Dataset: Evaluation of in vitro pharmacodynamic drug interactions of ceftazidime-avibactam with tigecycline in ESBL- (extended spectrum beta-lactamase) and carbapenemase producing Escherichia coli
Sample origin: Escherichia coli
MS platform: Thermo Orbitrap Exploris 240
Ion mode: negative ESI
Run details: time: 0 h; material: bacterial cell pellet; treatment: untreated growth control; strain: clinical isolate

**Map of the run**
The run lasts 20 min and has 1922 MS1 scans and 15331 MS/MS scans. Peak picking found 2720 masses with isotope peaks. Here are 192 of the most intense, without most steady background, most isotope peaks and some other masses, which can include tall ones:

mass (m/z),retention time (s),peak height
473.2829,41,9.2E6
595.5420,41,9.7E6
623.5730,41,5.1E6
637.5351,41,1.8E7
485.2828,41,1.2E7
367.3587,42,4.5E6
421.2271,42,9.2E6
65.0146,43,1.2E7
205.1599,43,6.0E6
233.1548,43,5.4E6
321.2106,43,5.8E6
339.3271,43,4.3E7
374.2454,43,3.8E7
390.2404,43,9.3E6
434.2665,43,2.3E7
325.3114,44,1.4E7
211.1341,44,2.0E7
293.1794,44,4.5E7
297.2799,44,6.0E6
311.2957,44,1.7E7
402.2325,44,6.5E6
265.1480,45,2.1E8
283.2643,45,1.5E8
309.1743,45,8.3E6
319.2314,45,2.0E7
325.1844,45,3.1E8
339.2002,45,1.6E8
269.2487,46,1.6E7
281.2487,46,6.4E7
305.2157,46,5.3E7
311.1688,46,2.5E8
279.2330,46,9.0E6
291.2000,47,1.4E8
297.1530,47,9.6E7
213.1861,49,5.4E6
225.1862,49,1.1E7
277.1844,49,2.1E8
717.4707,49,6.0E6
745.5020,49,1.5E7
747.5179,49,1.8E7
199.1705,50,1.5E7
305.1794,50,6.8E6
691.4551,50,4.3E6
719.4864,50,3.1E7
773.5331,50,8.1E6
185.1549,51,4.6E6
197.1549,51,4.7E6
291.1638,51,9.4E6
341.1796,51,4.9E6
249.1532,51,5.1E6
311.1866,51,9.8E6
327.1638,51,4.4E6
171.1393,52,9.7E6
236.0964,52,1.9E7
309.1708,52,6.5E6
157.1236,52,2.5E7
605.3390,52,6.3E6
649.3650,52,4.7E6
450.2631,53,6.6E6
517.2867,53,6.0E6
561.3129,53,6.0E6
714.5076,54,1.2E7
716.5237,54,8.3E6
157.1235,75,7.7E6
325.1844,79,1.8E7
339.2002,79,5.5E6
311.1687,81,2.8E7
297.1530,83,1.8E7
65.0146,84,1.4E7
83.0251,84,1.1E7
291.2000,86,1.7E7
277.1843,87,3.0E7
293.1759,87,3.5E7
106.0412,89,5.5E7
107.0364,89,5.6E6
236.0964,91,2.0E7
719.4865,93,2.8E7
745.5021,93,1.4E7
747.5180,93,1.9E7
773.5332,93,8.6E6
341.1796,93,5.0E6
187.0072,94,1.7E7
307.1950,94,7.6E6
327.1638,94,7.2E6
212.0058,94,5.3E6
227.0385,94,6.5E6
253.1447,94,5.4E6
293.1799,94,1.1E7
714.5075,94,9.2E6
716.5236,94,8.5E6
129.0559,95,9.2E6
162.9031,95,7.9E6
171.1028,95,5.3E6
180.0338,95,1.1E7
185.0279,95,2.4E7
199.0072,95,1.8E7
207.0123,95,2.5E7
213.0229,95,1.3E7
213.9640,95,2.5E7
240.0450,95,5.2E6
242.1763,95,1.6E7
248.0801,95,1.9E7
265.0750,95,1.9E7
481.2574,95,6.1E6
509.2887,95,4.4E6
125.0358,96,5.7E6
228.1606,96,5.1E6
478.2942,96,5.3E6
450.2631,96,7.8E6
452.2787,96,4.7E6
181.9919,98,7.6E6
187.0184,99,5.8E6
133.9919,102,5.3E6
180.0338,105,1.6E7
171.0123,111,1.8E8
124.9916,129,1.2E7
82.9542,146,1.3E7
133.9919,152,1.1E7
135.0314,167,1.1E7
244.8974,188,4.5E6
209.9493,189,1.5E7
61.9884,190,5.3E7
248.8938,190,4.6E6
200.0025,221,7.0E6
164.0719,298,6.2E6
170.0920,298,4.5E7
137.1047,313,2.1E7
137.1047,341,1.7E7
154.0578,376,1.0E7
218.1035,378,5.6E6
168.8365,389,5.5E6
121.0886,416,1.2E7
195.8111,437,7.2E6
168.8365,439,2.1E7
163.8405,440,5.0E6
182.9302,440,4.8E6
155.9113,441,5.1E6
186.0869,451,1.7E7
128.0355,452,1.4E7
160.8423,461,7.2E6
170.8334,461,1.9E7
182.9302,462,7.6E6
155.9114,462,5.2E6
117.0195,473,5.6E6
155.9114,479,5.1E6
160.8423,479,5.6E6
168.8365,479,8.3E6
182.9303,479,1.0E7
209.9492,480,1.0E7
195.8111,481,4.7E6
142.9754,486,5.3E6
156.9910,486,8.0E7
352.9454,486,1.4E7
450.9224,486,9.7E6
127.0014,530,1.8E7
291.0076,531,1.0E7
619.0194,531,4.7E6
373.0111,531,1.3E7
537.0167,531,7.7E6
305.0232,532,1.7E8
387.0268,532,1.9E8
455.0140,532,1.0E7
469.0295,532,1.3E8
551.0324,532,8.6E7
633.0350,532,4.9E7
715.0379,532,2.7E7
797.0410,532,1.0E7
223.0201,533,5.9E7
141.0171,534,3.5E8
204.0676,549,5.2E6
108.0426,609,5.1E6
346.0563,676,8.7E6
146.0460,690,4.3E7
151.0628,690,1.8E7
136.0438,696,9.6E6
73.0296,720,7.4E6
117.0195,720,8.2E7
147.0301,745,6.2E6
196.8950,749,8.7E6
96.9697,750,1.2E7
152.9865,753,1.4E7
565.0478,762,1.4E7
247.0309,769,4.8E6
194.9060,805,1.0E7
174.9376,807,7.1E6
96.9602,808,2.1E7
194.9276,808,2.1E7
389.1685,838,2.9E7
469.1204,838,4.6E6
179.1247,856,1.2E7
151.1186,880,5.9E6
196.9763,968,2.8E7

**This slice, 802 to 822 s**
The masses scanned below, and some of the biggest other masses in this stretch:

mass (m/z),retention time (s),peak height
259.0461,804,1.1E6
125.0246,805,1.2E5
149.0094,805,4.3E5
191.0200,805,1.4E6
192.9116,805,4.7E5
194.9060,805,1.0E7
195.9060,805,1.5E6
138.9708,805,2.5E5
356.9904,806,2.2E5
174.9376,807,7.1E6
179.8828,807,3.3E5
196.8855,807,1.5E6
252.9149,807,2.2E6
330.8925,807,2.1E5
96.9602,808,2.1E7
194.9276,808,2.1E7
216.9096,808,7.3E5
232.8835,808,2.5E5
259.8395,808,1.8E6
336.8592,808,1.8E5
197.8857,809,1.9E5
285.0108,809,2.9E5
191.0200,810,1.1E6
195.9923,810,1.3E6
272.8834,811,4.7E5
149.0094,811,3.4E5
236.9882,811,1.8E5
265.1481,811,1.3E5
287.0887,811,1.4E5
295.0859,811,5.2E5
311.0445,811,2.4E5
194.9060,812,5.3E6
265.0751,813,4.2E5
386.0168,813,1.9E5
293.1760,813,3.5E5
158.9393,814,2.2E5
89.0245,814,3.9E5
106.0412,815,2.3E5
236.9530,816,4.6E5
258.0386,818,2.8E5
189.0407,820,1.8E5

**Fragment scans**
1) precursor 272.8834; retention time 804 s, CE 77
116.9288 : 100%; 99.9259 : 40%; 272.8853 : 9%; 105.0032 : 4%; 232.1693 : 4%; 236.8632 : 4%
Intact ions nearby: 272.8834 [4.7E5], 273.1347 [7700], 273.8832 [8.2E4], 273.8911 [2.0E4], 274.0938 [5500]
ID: Reads as inorganic or metal-containing ion. A better scan would help confirm this.

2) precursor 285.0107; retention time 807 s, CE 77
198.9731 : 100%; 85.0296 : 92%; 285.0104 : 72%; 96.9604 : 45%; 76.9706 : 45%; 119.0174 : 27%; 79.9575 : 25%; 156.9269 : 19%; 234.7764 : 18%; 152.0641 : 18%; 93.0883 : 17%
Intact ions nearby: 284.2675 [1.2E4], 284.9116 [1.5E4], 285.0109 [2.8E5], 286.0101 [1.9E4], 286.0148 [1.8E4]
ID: Reads as inorganic or metal-containing ion.

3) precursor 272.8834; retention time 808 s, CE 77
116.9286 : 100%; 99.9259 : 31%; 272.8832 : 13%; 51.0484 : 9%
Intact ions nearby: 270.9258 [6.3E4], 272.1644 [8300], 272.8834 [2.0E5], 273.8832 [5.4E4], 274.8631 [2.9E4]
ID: Reads as inorganic or metal-containing ion. A better scan would help confirm this.

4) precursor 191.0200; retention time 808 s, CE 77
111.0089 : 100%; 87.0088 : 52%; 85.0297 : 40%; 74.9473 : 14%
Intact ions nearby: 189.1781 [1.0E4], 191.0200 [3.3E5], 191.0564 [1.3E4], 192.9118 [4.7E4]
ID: Likely Citric acid, O=C(O)CC(O)(CC(=O)O)C(=O)O or a close isomer (C6H8O7, [M-H]-). Likely class: Carboxylic acids and derivatives.
Fragment ions:
  85.0297: C4H5O2- (loss of C2H2O5)
  87.0088: C3H3O3- (loss of C3H4O4)
  111.0089: C5H3O3- (loss of CH4O4)
Structure candidates for C6H8O7 [M-H]-, most likely first:
  Citric acid, O=C(O)CC(O)(CC(=O)O)C(=O)O (0.44)
  other (0.56)

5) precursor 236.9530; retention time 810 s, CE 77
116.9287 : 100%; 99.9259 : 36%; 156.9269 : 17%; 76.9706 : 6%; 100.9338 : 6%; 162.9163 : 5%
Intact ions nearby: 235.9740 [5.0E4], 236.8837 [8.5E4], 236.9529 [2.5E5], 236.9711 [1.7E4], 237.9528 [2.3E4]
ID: Reads as inorganic or metal-containing ion. A better scan would help confirm this.

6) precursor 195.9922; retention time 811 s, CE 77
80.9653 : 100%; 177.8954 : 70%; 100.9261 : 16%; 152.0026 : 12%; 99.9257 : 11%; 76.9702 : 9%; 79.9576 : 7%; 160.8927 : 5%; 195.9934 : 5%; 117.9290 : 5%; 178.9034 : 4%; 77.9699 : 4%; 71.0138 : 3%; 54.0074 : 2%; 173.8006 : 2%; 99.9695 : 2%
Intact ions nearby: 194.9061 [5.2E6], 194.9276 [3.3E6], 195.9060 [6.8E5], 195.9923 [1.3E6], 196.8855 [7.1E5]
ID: Ion C4H6NO6S-, likely [M-H]- of C4H7NO6S; structure open.
Fragment ions:
  76.9702: CHO2S- (loss of C3H5NO4)
  80.9653: HO3S- (loss of C4H5NO3)
  152.0026: C3H6NO4S- (loss of CO2)
  195.9934: precursor
Structure candidates for C4H7NO6S [M-H]-, most likely first:
  4-amino-4-oxo-2-sulfobutanoic acid, NC(=O)CC(C(=O)O)S(=O)(=O)O (0.07)
  2-amino-3-oxo-4-sulfobutanoic acid, NC(C(=O)O)C(=O)CS(=O)(=O)O (0.05)
  2-formamido-3-sulfopropanoic acid, O=CNC(CS(=O)(=O)O)C(=O)O (0.03)
  CC(=O)NC(C(=O)O)S(=O)(=O)O (in silico) (0.03)
  other (0.82)

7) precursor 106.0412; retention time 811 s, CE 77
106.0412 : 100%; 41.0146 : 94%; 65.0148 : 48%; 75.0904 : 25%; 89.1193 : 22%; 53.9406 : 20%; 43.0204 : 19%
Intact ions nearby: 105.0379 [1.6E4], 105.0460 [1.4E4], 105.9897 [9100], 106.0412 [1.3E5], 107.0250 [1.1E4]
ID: Ion C5H4N3-, likely [M-H]- of C5H5N3; structure open.
Fragment ions:
  65.0148: C3HN2- (loss of C2H3N)
  106.0412: precursor

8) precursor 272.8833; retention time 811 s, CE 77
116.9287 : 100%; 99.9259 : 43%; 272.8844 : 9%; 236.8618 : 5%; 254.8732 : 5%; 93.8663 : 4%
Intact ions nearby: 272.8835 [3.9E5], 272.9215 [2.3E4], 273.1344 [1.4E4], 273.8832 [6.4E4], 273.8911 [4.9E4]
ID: Reads as inorganic or metal-containing ion. A better scan would help confirm this.

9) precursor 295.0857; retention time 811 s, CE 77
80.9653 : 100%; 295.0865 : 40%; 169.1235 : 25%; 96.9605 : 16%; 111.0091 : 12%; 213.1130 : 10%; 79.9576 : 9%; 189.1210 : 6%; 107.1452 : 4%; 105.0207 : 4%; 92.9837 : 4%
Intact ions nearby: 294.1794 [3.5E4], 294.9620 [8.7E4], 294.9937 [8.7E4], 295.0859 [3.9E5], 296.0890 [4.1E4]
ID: Best ion formula, uncertain: C11H19O7S-.
Fragment ions:
  80.9653: HO3S-
  96.9605: HO4S- (loss of C11H18O3)
  111.0091: C5H3O3-
  169.1235: C10H17O2- (loss of CH2O5S)
  213.1130: C11H17O4- (loss of H2O3S)
  295.0865: precursor
Structure candidates for C11H20O7S [M-H]-, most likely first:
  2-(5-methylhexyl)-2-sulfobutanedioic acid, CC(C)CCCCC(CC(=O)O)(C(=O)O)S(=O)(=O)O (0.12)
  6-ethoxy-5-ethoxycarbonyl-6-oxohexane-1-sulfonic acid, CCOC(=O)C(CCCCS(=O)(=O)O)C(=O)OCC (0.03)
  other (0.85)

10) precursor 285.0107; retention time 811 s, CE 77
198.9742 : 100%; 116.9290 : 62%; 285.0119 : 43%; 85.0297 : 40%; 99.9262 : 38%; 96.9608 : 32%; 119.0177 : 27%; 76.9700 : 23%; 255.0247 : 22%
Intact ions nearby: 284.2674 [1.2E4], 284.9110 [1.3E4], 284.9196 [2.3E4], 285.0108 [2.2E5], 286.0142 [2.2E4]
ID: Reads as inorganic or metal-containing ion.

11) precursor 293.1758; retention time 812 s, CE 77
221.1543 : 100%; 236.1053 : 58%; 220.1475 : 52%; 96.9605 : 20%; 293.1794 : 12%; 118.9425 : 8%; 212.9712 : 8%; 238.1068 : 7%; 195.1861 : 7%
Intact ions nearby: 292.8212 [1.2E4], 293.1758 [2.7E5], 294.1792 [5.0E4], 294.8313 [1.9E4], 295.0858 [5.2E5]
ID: Candidate ion formulas, none certain: C17H25O4-, score 0.88. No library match.

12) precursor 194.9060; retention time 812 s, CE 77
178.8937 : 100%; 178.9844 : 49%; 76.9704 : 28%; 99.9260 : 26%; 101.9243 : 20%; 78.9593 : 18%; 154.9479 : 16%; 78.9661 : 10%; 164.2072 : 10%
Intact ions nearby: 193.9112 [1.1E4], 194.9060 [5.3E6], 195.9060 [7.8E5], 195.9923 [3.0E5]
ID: Reads as inorganic or metal-containing ion.

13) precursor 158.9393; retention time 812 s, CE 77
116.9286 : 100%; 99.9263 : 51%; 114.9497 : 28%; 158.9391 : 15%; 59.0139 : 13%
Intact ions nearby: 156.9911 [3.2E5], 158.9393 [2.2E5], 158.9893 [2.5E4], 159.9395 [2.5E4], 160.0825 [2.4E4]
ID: Reads as inorganic or metal-containing ion.

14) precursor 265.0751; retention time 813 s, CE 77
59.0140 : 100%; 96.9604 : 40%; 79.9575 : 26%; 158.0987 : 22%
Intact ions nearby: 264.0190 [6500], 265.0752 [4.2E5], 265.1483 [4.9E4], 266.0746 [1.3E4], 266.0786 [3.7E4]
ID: Best ion formula, uncertain: C10H17O6S-. A better scan would help confirm this.
Fragment ions:
  59.0140: C2H3O2-
  96.9604: HO4S- (loss of C10H16O2)

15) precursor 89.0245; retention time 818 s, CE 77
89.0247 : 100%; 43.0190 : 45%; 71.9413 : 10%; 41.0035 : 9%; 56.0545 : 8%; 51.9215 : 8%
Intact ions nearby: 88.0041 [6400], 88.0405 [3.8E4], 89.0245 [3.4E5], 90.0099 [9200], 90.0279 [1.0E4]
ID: The ion is C3H5O3-.
Fragment ions:
  41.0035: C2HO- (loss of CH4O2)
  43.0190: C2H3O- (loss of CH2O2)
  89.0247: precursor

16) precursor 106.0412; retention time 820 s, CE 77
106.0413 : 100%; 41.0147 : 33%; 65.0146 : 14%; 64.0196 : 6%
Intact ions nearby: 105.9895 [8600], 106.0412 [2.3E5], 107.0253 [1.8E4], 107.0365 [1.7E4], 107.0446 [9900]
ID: Ion C5H4N3-, likely [M-H]- of C5H5N3; structure open.
Fragment ions:
  64.0196: C4H2N- (loss of CH2N2)
  65.0146: C3HN2- (loss of C2H3N)
  106.0413: precursor
Structure candidates for C5H5N3 [M-H]-, most likely first:
  5-ethynyl-1H-imidazol-2-amine, C#Cc1cnc(N)[nH]1 (0.10)
  CC(CC#N)=NC#N (in silico) (0.04)
  other (0.86)

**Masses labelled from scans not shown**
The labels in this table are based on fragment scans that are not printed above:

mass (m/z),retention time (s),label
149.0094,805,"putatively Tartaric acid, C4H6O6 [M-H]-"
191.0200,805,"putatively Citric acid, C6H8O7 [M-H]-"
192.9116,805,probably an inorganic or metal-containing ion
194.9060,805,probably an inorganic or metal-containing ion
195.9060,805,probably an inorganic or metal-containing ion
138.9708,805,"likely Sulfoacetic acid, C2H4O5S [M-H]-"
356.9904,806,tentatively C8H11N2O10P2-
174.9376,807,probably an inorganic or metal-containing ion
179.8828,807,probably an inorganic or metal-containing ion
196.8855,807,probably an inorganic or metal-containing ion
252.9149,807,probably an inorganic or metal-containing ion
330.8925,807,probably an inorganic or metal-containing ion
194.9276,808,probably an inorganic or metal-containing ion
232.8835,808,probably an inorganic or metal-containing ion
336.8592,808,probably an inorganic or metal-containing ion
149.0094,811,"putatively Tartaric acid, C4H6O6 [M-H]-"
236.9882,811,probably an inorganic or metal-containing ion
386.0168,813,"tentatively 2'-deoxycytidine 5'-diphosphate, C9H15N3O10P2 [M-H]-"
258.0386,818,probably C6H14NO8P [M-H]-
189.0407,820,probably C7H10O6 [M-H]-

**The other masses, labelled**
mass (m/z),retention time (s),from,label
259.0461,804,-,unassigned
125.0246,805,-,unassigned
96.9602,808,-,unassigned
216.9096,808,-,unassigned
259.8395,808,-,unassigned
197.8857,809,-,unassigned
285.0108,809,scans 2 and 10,probably an inorganic or metal-containing ion
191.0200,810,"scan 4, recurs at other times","likely Citric acid or an isomer, C6H8O7 [M-H]- (perhaps background, or a peak's tail)"
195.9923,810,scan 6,probably C4H7NO6S [M-H]-
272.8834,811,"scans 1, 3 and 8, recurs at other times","probably an inorganic or metal-containing ion (perhaps background, or a peak's tail)"
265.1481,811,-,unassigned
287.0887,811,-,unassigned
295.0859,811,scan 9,tentatively C11H19O7S-
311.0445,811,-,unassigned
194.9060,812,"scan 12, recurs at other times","probably an inorganic or metal-containing ion (perhaps background, or a peak's tail)"
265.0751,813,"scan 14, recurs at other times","tentatively C10H17O6S- (perhaps background, or a peak's tail)"
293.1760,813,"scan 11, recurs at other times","unassigned (perhaps background, or a peak's tail)"
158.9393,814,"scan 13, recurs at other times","probably an inorganic or metal-containing ion (perhaps background, or a peak's tail)"
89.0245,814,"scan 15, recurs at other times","C3H5O3- (perhaps background, or a peak's tail)"
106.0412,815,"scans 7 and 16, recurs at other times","probably C5H5N3 [M-H]- (perhaps background, or a peak's tail)"
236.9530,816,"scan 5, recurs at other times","probably an inorganic or metal-containing ion (perhaps background, or a peak's tail)"